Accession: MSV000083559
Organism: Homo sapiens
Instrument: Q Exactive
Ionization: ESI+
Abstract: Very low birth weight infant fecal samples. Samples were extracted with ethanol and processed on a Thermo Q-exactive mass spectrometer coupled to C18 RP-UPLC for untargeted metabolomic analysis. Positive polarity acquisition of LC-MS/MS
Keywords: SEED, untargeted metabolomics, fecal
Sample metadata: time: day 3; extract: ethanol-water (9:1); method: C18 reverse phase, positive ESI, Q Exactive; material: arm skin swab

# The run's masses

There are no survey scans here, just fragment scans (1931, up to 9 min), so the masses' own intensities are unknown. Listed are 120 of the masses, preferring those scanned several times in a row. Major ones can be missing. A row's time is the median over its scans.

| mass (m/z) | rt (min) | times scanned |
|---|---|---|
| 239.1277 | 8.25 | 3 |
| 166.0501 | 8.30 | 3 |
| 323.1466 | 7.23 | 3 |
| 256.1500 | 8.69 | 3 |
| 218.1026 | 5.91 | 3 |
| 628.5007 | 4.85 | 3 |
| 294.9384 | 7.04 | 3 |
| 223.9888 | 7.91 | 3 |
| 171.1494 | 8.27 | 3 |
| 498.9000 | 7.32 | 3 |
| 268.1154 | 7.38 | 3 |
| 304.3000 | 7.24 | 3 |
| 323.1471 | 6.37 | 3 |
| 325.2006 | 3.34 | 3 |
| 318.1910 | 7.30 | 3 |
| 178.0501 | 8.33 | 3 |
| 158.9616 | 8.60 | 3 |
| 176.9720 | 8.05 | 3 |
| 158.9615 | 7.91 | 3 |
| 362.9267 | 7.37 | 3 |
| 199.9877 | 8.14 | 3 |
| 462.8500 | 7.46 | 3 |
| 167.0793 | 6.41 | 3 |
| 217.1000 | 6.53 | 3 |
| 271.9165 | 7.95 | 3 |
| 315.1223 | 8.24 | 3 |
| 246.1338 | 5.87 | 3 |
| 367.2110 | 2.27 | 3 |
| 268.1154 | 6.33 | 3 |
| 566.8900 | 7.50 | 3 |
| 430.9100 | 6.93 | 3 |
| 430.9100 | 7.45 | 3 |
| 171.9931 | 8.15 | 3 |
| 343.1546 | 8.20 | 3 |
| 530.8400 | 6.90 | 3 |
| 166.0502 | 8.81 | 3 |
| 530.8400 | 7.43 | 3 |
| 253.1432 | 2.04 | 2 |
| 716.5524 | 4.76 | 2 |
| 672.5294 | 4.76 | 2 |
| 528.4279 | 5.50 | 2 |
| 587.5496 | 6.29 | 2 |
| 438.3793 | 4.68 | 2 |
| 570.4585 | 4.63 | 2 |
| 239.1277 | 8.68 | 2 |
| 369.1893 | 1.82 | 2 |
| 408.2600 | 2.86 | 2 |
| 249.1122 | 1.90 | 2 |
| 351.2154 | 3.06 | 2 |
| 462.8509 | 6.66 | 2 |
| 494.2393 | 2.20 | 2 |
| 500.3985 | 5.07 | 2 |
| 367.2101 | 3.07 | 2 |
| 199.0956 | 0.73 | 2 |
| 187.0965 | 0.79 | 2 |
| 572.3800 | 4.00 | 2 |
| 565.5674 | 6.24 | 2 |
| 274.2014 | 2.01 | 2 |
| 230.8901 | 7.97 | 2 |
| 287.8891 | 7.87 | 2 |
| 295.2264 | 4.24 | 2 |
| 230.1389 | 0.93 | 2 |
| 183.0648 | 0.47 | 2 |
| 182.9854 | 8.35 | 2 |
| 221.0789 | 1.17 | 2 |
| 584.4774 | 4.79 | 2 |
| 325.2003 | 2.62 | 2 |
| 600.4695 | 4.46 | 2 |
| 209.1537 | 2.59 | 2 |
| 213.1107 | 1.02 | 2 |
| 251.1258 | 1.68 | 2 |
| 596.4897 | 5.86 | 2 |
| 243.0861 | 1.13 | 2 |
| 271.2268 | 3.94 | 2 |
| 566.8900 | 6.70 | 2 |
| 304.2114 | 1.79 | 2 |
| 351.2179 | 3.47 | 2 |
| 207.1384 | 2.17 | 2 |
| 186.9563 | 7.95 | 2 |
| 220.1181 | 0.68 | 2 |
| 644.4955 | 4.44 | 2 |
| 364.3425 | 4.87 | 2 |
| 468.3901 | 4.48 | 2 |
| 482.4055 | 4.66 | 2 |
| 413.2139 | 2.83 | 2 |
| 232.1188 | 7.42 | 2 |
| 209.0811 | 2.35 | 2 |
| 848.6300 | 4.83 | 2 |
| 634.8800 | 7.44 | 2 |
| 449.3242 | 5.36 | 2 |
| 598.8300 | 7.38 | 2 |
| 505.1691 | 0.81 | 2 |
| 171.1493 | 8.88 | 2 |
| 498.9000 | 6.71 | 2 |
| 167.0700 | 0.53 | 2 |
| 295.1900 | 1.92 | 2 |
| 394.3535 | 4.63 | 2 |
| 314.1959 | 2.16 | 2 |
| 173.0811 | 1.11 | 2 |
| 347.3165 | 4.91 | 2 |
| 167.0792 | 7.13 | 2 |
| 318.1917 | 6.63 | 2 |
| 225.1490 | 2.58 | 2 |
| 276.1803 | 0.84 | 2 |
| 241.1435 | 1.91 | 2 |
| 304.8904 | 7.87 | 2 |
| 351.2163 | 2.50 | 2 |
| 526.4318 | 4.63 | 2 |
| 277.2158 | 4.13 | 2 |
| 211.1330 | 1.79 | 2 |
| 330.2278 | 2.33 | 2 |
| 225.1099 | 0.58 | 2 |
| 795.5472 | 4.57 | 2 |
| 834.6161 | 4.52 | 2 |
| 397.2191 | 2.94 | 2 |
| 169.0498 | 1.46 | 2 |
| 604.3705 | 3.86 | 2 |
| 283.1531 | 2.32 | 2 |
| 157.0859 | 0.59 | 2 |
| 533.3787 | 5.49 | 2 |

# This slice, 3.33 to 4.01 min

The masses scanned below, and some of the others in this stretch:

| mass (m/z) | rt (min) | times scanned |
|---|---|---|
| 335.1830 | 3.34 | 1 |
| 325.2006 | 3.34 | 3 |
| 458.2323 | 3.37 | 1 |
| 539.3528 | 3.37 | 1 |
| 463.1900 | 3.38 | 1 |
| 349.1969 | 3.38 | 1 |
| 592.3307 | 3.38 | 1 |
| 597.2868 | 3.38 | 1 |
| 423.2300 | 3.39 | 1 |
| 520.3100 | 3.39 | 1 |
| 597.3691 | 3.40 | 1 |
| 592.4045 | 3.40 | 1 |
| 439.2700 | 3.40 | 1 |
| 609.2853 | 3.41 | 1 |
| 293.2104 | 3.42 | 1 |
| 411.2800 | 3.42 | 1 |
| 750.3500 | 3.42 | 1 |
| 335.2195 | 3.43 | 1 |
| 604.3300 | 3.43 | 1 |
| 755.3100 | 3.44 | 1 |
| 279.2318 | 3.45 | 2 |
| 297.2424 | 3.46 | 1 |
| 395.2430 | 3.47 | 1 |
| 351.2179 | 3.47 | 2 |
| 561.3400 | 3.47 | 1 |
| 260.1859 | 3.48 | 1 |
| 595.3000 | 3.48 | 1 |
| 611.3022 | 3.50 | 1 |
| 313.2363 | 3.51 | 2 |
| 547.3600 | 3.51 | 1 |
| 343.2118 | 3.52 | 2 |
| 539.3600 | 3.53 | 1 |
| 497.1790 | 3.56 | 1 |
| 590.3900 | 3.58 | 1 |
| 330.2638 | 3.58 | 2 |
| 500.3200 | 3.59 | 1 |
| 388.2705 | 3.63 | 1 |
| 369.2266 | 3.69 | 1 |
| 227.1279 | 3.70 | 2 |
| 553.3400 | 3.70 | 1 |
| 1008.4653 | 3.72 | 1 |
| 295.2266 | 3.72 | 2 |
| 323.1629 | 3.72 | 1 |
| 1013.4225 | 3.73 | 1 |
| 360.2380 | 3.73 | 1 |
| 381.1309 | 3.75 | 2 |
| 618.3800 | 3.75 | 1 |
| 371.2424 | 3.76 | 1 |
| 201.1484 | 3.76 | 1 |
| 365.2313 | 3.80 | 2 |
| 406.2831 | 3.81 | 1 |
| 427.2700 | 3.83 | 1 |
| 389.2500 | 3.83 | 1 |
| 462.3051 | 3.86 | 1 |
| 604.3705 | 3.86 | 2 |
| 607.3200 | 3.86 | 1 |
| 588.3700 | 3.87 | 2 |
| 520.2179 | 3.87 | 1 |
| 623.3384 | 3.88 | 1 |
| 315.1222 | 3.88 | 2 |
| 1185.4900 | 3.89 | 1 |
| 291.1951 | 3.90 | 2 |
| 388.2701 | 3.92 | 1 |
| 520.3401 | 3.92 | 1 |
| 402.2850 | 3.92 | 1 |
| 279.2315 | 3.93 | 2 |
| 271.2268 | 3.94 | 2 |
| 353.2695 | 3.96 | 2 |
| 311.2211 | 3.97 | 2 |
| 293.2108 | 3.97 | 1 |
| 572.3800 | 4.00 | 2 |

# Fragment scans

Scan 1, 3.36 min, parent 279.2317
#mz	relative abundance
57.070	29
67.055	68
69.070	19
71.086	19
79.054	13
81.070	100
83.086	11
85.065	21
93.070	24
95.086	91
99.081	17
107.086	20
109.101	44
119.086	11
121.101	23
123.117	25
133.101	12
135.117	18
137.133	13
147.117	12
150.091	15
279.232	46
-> Composition C18H31O2+; not identified further. Class: Fatty Acyls.
Peak formulas, by exact mass: 57.070 C4H9+ | 67.055 C5H7+ | 69.070 C5H9+ | 71.086 C5H11+ | 79.054 C6H7+ | 81.070 C6H9+ | 83.086 C6H11+ | 85.065 C5H9O+ | 93.070 C7H9+ | 95.086 C7H11+ | 99.081 C6H11O+ | 107.086 C8H11+ | 109.101 C8H13+ | 119.086 C9H11+ | 123.117 C9H15+ | 133.101 C10H13+ | 135.117 C10H15+ | 137.133 C10H17+ | 147.117 C11H15+ | 279.232 C18H31O2+ precursor

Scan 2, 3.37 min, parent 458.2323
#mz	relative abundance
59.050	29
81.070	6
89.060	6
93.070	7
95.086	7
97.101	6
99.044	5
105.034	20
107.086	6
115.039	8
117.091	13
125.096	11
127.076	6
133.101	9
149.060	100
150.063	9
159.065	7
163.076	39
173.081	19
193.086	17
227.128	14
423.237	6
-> Candidate ion formulas, none certain: C29H32NO4+ 0.52. The first would be C29H31NO4 as [M+H]+. Under C29H32NO4+: fragment formulas: 227.128 C12H19O4+, 193.086 C11H13O3+, 173.081 C8H13O4+, 163.076 C10H11O2+, 159.065 C7H11O4+, 149.060 C9H9O2+, 133.101 C10H13+, 127.076 C7H11O2+, 117.091 C6H13O2+, 115.039 C5H7O3+, 107.086 C8H11+, 105.034 C7H5O+, 99.044 C5H7O2+, 97.101 C7H13+, 95.086 C7H11+, 93.070 C7H9+, 81.070 C6H9+, 59.050 C3H7O+.

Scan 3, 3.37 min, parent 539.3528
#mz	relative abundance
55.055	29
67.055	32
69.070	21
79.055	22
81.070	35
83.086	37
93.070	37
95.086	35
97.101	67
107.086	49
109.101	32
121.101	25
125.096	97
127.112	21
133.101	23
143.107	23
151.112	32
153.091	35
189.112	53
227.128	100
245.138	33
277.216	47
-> Low-mass fragments fit 133.101 C10H13+, 109.101 C8H13+, 107.086 C8H11+, 97.101 C7H13+, 95.086 C7H11+, 93.070 C7H9+, 83.086 C6H11+, 81.070 C6H9+, 79.055 C6H7+, 69.070 C5H9+, 67.055 C5H7+, 55.055 C4H7+. Candidate ion formulas, none certain: C25H51N2O10+ 0.13.

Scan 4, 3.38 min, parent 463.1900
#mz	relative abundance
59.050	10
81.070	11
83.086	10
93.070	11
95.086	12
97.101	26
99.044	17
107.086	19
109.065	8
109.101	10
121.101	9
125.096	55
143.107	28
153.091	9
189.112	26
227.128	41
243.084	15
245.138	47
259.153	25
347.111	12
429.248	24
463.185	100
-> Low-mass fragments fit 109.101 C8H13+, 107.086 C8H11+, 97.101 C7H13+, 95.086 C7H11+, 93.070 C7H9+, 83.086 C6H11+, 81.070 C6H9+, 59.050 C3H7O+. Candidate ion formulas, none certain: C19H31N2O11+ 0.14.

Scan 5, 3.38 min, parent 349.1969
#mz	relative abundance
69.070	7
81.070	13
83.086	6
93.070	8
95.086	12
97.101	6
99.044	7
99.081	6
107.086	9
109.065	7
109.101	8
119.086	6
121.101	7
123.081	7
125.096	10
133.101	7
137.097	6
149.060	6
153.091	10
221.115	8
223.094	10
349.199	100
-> Tentative composition C18H30NaO5+.
Peak formulas, by exact mass: 69.070 C5H9+ | 81.070 C6H9+ | 83.086 C6H11+ | 93.070 C7H9+ | 95.086 C7H11+ | 97.101 C7H13+ | 99.044 C5H7O2+ | 99.081 C6H11O+ | 107.086 C8H11+ | 109.065 C7H9O+ | 109.101 C8H13+ | 119.086 C9H11+ | 133.101 C10H13+ | 137.097 C9H13O+ | 149.060 C9H9O2+ | 153.091 C9H13O2+ | 221.115 C11H18NaO3+ | 223.094 C10H16NaO4+ | 349.199 C18H30NaO5+ precursor

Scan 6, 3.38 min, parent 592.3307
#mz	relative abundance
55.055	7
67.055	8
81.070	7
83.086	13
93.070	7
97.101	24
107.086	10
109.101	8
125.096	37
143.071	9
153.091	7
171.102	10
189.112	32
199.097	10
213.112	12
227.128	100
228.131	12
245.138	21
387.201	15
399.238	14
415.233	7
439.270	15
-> Tentative composition C28H50NO12+.
Peak formulas, by exact mass: 55.055 C4H7+ | 67.055 C5H7+ | 81.070 C6H9+ | 83.086 C6H11+ | 93.070 C7H9+ | 97.101 C7H13+ | 107.086 C8H11+ | 109.101 C8H13+ | 143.071 C7H11O3+ | 153.091 C9H13O2+ | 171.102 C9H15O3+ | 189.112 C9H17O4+ | 199.097 C10H15O4+ | 213.112 C11H17O4+ | 227.128 C12H19O4+ | 245.138 C12H21O5+ | 387.201 C19H31O8+ | 399.238 C21H35O7+ | 415.233 C21H35O8+ | 439.270 C24H39O7+

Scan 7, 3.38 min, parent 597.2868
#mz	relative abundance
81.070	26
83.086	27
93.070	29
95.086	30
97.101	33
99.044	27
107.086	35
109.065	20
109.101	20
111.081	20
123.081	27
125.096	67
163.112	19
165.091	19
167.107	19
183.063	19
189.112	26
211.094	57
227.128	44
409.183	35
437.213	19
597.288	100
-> Likely formula C28H46O12 ([M+Na]+, ion C28H46NaO12+). This scan alone may not settle the call.
Peak formulas, by exact mass: 81.070 C6H9+ | 83.086 C6H11+ | 93.070 C7H9+ | 95.086 C7H11+ | 97.101 C7H13+ | 99.044 C5H7O2+ | 107.086 C8H11+ | 109.065 C7H9O+ | 109.101 C8H13+ | 111.081 C7H11O+ | 163.112 C11H15O+ | 165.091 C10H13O2+ | 167.107 C10H15O2+ | 183.063 C7H12NaO4+ | 189.112 C9H17O4+ | 211.094 C9H16NaO4+ | 227.128 C12H19O4+ | 409.183 C19H30NaO8+ | 437.213 C21H34NaO8+ | 597.288 C28H46NaO12+ precursor

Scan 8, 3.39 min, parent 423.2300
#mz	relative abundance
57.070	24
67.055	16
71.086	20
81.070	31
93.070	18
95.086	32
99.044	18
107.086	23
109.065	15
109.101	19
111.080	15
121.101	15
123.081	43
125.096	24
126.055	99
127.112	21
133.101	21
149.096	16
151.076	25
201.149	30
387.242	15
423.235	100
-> Low-mass fragments fit 133.101 C10H13+, 109.101 C8H13+, 107.086 C8H11+, 95.086 C7H11+, 93.070 C7H9+, 81.070 C6H9+, 71.086 C5H11+, 67.055 C5H7+, 57.070 C4H9+.

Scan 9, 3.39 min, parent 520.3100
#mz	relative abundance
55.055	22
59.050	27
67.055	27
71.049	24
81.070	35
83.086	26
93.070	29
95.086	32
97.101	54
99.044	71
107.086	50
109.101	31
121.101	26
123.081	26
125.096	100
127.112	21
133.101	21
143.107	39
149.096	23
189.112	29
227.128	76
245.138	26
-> Low-mass fragments fit 133.101 C10H13+, 109.101 C8H13+, 107.086 C8H11+, 97.101 C7H13+, 95.086 C7H11+, 93.070 C7H9+, 83.086 C6H11+, 81.070 C6H9+, 67.055 C5H7+, 59.050 C3H7O+, 55.055 C4H7+. Candidate ion formulas, none certain: C29H46NO5S+ 0.44; C25H46NO10+ 0.18.

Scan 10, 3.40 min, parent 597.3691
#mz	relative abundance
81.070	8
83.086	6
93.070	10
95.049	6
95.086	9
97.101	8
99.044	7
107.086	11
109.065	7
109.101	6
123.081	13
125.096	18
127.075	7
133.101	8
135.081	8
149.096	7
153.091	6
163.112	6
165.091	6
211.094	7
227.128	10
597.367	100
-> Low-mass fragments fit 133.101 C10H13+, 109.101 C8H13+, 107.086 C8H11+, 97.101 C7H13+, 95.086 C7H11+, 93.070 C7H9+, 83.086 C6H11+, 81.070 C6H9+.

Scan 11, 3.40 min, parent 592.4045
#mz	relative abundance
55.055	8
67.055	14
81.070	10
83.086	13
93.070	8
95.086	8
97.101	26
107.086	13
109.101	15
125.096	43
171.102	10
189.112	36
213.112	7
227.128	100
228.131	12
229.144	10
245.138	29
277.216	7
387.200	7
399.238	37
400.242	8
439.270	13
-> Low-mass fragments fit 109.101 C8H13+, 107.086 C8H11+, 97.101 C7H13+, 95.086 C7H11+, 93.070 C7H9+, 83.086 C6H11+, 81.070 C6H9+, 67.055 C5H7+, 55.055 C4H7+.

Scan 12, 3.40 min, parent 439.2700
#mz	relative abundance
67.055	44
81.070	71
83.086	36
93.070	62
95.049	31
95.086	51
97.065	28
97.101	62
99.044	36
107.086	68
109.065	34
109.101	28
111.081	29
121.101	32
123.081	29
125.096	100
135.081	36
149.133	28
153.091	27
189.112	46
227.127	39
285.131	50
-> Candidate ion formulas, none certain: C24H39O7+ 0.51; C25H35N4O3+ 0.08. The first would be C24H38O7 as [M+H]+. Under C24H39O7+: fragment formulas: 227.127 C12H19O4+, 189.112 C9H17O4+, 153.091 C9H13O2+, 149.133 C11H17+, 111.081 C7H11O+, 109.101 C8H13+, 109.065 C7H9O+, 107.086 C8H11+, 99.044 C5H7O2+, 97.101 C7H13+, 97.065 C6H9O+, 95.086 C7H11+, 95.049 C6H7O+, 93.070 C7H9+, 83.086 C6H11+, 81.070 C6H9+, 67.055 C5H7+.

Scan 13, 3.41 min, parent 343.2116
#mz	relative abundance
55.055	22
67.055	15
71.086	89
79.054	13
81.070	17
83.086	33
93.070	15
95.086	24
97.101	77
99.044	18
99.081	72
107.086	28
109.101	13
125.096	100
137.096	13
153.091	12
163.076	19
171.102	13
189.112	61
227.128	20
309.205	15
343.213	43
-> Composition C18H31O6+; not identified further. This scan alone may not settle the call.
Peak formulas, by exact mass: 55.055 C4H7+ | 67.055 C5H7+ | 71.086 C5H11+ | 79.054 C6H7+ | 81.070 C6H9+ | 83.086 C6H11+ | 93.070 C7H9+ | 95.086 C7H11+ | 97.101 C7H13+ | 99.044 C5H7O2+ | 99.081 C6H11O+ | 107.086 C8H11+ | 109.101 C8H13+ | 137.096 C9H13O+ | 153.091 C9H13O2+ | 163.076 C10H11O2+ | 171.102 C9H15O3+ | 189.112 C9H17O4+ | 227.128 C12H19O4+ | 343.213 C18H31O6+ precursor

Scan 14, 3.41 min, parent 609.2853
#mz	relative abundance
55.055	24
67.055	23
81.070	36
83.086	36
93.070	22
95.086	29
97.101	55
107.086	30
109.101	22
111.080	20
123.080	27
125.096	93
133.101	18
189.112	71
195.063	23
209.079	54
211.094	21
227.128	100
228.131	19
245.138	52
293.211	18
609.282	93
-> Low-mass fragments fit 133.101 C10H13+, 109.101 C8H13+, 107.086 C8H11+, 97.101 C7H13+, 95.086 C7H11+, 93.070 C7H9+, 83.086 C6H11+, 81.070 C6H9+, 67.055 C5H7+, 55.055 C4H7+.

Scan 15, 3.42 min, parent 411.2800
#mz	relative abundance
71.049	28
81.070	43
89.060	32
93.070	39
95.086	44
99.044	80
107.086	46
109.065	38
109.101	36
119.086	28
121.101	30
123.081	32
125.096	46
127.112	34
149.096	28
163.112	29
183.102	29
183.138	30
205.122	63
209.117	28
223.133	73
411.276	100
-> Low-mass fragments fit 119.086 C9H11+, 109.101 C8H13+, 107.086 C8H11+, 95.086 C7H11+, 93.070 C7H9+, 89.060 C4H9O2+, 81.070 C6H9+. Possible markers: 89.060 (polyethylene glycol unit).

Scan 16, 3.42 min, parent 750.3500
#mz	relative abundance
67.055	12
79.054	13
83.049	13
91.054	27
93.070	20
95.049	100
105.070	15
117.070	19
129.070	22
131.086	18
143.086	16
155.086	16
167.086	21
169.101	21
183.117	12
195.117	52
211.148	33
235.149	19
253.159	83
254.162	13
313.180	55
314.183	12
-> Likely formula C34H52O17 ([M+NH4]+, ion C34H56NO17+).
Peak formulas, by exact mass: 67.055 C5H7+ | 79.054 C6H7+ | 83.049 C5H7O+ | 91.054 C7H7+ | 93.070 C7H9+ | 95.049 C6H7O+ | 105.070 C8H9+ | 117.070 C9H9+ | 129.070 C10H9+ | 131.086 C10H11+ | 143.086 C11H11+ | 155.086 C12H11+ | 167.086 C13H11+ | 169.101 C13H13+ | 183.117 C14H15+ | 195.117 C15H15+ | 211.148 C16H19+ | 235.149 C18H19+ | 253.159 C18H21O+ | 313.180 C20H25O3+

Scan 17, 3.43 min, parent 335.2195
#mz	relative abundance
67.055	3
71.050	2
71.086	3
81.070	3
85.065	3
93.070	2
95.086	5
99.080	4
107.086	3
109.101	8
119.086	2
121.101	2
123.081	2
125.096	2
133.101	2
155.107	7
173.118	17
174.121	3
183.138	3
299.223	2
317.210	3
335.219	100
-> Neutral losses: H2O to 317.210. Candidate ion formulas, none certain: C20H31O4+ 0.77. Under C20H31O4+: peaks explained: 317.210 C20H29O3+, 183.138 C11H19O2+, 173.118 C9H17O3+, 155.107 C9H15O2+, 133.101 C10H13+, 119.086 C9H11+, 109.101 C8H13+, 107.086 C8H11+, 99.080 C6H11O+, 95.086 C7H11+, 93.070 C7H9+, 85.065 C5H9O+, 81.070 C6H9+, 71.086 C5H11+, 71.050 C4H7O+, 67.055 C5H7+.

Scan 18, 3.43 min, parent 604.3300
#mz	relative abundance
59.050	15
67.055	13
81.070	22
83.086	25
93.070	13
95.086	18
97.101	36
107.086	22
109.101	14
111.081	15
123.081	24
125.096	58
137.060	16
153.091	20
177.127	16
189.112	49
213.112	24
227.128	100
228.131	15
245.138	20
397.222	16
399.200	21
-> Likely formula C29H46O12 ([M+NH4]+, ion C29H50NO12+). This scan alone may not settle the call.
Peak formulas, by exact mass: 59.050 C3H7O+ | 67.055 C5H7+ | 81.070 C6H9+ | 83.086 C6H11+ | 93.070 C7H9+ | 95.086 C7H11+ | 97.101 C7H13+ | 107.086 C8H11+ | 109.101 C8H13+ | 111.081 C7H11O+ | 137.060 C8H9O2+ | 153.091 C9H13O2+ | 177.127 C12H17O+ | 189.112 C9H17O4+ | 213.112 C11H17O4+ | 227.128 C12H19O4+ | 245.138 C12H21O5+ | 397.222 C21H33O7+ | 399.200 C20H31O8+

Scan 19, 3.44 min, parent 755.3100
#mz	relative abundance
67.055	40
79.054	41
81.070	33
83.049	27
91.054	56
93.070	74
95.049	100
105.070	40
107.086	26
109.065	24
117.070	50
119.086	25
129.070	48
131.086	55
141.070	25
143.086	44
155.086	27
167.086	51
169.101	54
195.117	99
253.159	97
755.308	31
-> Appears at about the same time as scan 16, and the two masses fit one molecule, C34H52O17, as [M+NH4]+ there and [M+Na]+ here. That would make the ion C34H52NaO17+.
Peak formulas, by exact mass: 67.055 C5H7+ | 79.054 C6H7+ | 81.070 C6H9+ | 83.049 C5H7O+ | 91.054 C7H7+ | 93.070 C7H9+ | 95.049 C6H7O+ | 105.070 C8H9+ | 107.086 C8H11+ | 109.065 C7H9O+ | 117.070 C9H9+ | 119.086 C9H11+ | 129.070 C10H9+ | 131.086 C10H11+ | 141.070 C11H9+ | 143.086 C11H11+ | 155.086 C12H11+ | 167.086 C13H11+ | 169.101 C13H13+ | 195.117 C15H15+ | 253.159 C18H21O+ | 755.308 C34H52NaO17+ precursor

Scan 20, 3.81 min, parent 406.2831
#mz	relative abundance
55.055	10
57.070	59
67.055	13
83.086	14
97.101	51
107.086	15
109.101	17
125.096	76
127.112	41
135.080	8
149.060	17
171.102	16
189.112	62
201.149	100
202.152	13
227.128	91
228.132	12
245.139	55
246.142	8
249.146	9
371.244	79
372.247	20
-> Tentative composition C20H40NO7+.
Peak formulas, by exact mass: 55.055 C4H7+ | 57.070 C4H9+ | 67.055 C5H7+ | 83.086 C6H11+ | 97.101 C7H13+ | 107.086 C8H11+ | 109.101 C8H13+ | 127.112 C8H15O+ | 149.060 C9H9O2+ | 171.102 C9H15O3+ | 189.112 C9H17O4+ | 201.149 C11H21O3+ | 245.139 C12H21O5+ | 371.244 C20H35O6+

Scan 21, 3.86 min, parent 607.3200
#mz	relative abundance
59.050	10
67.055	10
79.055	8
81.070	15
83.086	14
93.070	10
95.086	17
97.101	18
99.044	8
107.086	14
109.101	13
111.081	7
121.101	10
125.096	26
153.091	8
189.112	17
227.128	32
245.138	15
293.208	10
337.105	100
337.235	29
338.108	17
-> Low-mass fragments fit 109.101 C8H13+, 107.086 C8H11+, 97.101 C7H13+, 95.086 C7H11+, 93.070 C7H9+, 83.086 C6H11+, 81.070 C6H9+, 79.055 C6H7+, 67.055 C5H7+, 59.050 C3H7O+.

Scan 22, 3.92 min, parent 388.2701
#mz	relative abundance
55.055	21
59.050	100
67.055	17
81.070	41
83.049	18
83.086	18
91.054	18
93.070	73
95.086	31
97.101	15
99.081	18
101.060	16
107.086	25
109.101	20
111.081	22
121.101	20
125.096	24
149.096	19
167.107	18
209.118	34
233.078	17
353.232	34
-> Likely formula C20H34O6 ([M+NH4]+, ion C20H38NO6+).
Chance of each structure for C20H34O6 [M+NH4]+: C=C1CC(C)C(O)C(C)C(O)C(C)C(=O)OC(C)C(C)C(O)C(C)C1=O 11% | CCC1OC(=O)C(C)C(=O)C(C)C(O)C(C)CCC(=O)C(C)C(O)C1C 7% | not listed 82%
Peak formulas, by exact mass: 55.055 C4H7+ | 59.050 C3H7O+ | 67.055 C5H7+ | 81.070 C6H9+ | 83.049 C5H7O+ | 83.086 C6H11+ | 91.054 C7H7+ | 93.070 C7H9+ | 95.086 C7H11+ | 97.101 C7H13+ | 99.081 C6H11O+ | 101.060 C5H9O2+ | 107.086 C8H11+ | 109.101 C8H13+ | 111.081 C7H11O+ | 149.096 C10H13O+ | 167.107 C10H15O2+ | 209.118 C12H17O3+ | 353.232 C20H33O5+

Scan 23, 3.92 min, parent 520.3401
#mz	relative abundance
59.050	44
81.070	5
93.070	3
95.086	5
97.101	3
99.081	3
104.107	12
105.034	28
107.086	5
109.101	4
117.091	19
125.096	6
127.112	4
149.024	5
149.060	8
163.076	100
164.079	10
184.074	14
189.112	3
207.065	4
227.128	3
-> Tentative composition C26H51NO7P+.
Peak formulas, by exact mass: 59.050 C3H7O+ | 81.070 C6H9+ | 95.086 C7H11+ | 104.107 C5H14NO+ | 105.034 C7H5O+ | 107.086 C8H11+ | 109.101 C8H13+ | 117.091 C6H13O2+ | 149.024 C8H5O3+ | 149.060 C9H9O2+ | 163.076 C10H11O2+ | 184.074 C5H15NO4P+ | 207.065 C11H11O4+

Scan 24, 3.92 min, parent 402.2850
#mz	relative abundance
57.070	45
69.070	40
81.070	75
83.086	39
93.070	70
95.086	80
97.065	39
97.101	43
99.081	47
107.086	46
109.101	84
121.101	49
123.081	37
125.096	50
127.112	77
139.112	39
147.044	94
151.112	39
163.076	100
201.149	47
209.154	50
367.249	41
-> Likely formula C21H36O6 ([M+NH4]+, ion C21H40NO6+).
Chance of each structure for C21H36O6 [M+NH4]+: CCC1OC(=O)C(C)C(=O)C(C)C(O)C(C)CC(C)C(=O)C(C)C(O)C1C 14% | CCCC1OC(=O)C(C)C(O)C(C)C(=O)C(C)CCC(=O)C(C)C(O)C1C 9% | not listed 77%
Peak formulas, by exact mass: 57.070 C4H9+ | 69.070 C5H9+ | 81.070 C6H9+ | 83.086 C6H11+ | 93.070 C7H9+ | 95.086 C7H11+ | 97.065 C6H9O+ | 97.101 C7H13+ | 99.081 C6H11O+ | 107.086 C8H11+ | 109.101 C8H13+ | 127.112 C8H15O+ | 139.112 C9H15O+ | 147.044 C9H7O2+ | 151.112 C10H15O+ | 163.076 C10H11O2+ | 201.149 C11H21O3+ | 209.154 C13H21O2+ | 367.249 C21H35O5+

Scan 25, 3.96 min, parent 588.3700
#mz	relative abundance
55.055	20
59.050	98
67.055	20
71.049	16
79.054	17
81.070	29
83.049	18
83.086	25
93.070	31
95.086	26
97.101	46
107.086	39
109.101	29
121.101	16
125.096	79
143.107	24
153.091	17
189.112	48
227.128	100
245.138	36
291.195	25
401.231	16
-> Likely formula C30H50O10 ([M+NH4]+, ion C30H54NO10+).
Peak formulas, by exact mass: 55.055 C4H7+ | 59.050 C3H7O+ | 67.055 C5H7+ | 71.049 C4H7O+ | 79.054 C6H7+ | 81.070 C6H9+ | 83.049 C5H7O+ | 83.086 C6H11+ | 93.070 C7H9+ | 95.086 C7H11+ | 97.101 C7H13+ | 107.086 C8H11+ | 109.101 C8H13+ | 143.107 C8H15O2+ | 153.091 C9H13O2+ | 189.112 C9H17O4+ | 227.128 C12H19O4+ | 245.138 C12H21O5+ | 291.195 C18H27O3+

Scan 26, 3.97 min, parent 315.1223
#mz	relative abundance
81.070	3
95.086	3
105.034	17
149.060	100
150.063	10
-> Likely Diethylene glycol dibenzoate, O=C(OCCOCCOC(=O)c1ccccc1)c1ccccc1 (C18H18O5, [M+H]+).
Chance of each structure for C18H18O5 [M+H]+: Diethylene glycol dibenzoate, O=C(OCCOCCOC(=O)c1ccccc1)c1ccccc1 84% | not listed 16%
Peak formulas, by exact mass: 105.034 C7H5O+ benzoyl | 149.060 C9H9O2+

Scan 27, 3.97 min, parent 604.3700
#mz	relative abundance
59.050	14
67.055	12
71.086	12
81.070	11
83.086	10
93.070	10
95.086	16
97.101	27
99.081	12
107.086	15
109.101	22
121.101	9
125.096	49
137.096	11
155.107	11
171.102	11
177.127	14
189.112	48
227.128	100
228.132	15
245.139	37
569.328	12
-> Tentative composition C30H54NO11+.
Peak formulas, by exact mass: 59.050 C3H7O+ | 67.055 C5H7+ | 71.086 C5H11+ | 81.070 C6H9+ | 83.086 C6H11+ | 93.070 C7H9+ | 95.086 C7H11+ | 97.101 C7H13+ | 99.081 C6H11O+ | 107.086 C8H11+ | 109.101 C8H13+ | 137.096 C9H13O+ | 155.107 C9H15O2+ | 171.102 C9H15O3+ | 177.127 C12H17O+ | 189.112 C9H17O4+ | 227.128 C12H19O4+ | 245.139 C12H21O5+ | 569.328 C30H49O10+

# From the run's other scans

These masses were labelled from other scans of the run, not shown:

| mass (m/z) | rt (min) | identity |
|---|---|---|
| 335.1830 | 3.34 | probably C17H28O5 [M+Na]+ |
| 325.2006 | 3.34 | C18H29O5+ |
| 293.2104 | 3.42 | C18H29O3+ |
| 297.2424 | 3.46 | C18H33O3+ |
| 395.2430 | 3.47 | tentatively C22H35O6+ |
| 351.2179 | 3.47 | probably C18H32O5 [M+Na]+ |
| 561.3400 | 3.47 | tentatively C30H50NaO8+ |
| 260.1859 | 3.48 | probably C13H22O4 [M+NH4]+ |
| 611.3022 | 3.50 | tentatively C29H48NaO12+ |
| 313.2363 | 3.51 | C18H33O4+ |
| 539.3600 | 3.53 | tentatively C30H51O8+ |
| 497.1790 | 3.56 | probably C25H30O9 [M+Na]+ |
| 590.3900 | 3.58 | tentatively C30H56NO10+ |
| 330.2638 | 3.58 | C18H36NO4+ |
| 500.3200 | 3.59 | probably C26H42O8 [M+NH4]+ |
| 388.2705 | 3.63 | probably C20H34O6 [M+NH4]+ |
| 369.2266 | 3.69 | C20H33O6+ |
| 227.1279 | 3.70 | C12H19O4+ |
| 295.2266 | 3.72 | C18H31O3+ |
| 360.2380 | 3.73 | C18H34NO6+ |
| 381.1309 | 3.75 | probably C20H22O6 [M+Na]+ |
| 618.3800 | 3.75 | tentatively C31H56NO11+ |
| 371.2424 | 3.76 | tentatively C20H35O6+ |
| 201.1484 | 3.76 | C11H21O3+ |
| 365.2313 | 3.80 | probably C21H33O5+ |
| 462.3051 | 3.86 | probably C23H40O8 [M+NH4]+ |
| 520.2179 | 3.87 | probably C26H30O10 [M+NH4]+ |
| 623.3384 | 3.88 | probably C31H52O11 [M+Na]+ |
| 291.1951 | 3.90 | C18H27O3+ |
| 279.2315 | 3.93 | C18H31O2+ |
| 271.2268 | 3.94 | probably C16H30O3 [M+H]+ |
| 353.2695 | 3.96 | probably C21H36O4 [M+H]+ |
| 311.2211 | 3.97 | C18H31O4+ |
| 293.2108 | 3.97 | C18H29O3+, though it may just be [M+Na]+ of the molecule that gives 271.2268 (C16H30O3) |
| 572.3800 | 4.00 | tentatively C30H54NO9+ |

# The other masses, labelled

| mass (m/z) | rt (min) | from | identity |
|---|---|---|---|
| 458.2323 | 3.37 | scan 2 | unassigned |
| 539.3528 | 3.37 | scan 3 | unassigned |
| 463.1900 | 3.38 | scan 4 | unassigned |
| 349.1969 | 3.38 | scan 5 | tentatively C18H30NaO5+ |
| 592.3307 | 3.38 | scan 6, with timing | probably [M+NH4]+ of the molecule that gives 597.2868 (C28H46O12) |
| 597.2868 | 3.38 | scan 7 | probably C28H46O12 [M+Na]+ |
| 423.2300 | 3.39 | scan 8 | unassigned |
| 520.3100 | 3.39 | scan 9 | unassigned |
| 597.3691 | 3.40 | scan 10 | unassigned |
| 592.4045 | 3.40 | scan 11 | unassigned |
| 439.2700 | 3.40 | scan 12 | unassigned |
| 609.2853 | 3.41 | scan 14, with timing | probably [M+Na]+ of the molecule that gives 604.3300 (C29H46O12) |
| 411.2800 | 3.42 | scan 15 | unassigned |
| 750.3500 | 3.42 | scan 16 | probably C34H52O17 [M+NH4]+ |
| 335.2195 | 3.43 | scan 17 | unassigned |
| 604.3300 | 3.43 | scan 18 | probably C29H46O12 [M+NH4]+ |
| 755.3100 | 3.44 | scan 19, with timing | probably [M+Na]+ of the molecule that gives 750.3500 (C34H52O17) |
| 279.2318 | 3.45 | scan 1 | C18H31O2+ |
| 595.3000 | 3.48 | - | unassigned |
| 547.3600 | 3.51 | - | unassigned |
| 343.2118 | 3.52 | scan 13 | probably C18H31O6+ |
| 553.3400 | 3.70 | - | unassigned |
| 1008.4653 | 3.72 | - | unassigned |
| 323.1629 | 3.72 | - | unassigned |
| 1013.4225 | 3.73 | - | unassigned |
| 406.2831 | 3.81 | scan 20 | tentatively C20H40NO7+ |
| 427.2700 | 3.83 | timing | probably [M+H-H2O]+ of the molecule that gives 462.3051 (C23H40O8) |
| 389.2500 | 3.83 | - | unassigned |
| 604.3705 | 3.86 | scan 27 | tentatively C30H54NO11+ |
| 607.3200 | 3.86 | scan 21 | unassigned |
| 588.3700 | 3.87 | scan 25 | probably C30H50O10 [M+NH4]+ |
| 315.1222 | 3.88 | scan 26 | likely Diethylene glycol dibenzoate, C18H18O5 [M+H]+, usually a lab contaminant |
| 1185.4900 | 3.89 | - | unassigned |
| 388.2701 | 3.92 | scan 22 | probably C20H34O6 [M+NH4]+ |
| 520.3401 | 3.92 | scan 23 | tentatively C26H51NO7P+ |
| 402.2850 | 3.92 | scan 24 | probably C21H36O6 [M+NH4]+ |

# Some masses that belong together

- At 3.38 min, 2 masses probably come from one molecule, C28H46O12: 597.2868 [M+Na]+ and 592.3307 [M+NH4]+.
- At 3.42 min, 2 masses probably come from one molecule, C34H52O17: 750.3500 [M+NH4]+ and 755.3100 [M+Na]+.
- At 3.43 min, 2 masses probably come from one molecule, C29H46O12: 604.3300 [M+NH4]+ and 609.2853 [M+Na]+.
- At 3.86 min, 2 masses probably come from one molecule, C23H40O8: 462.3051 [M+NH4]+ and 427.2700 [M+H-H2O]+.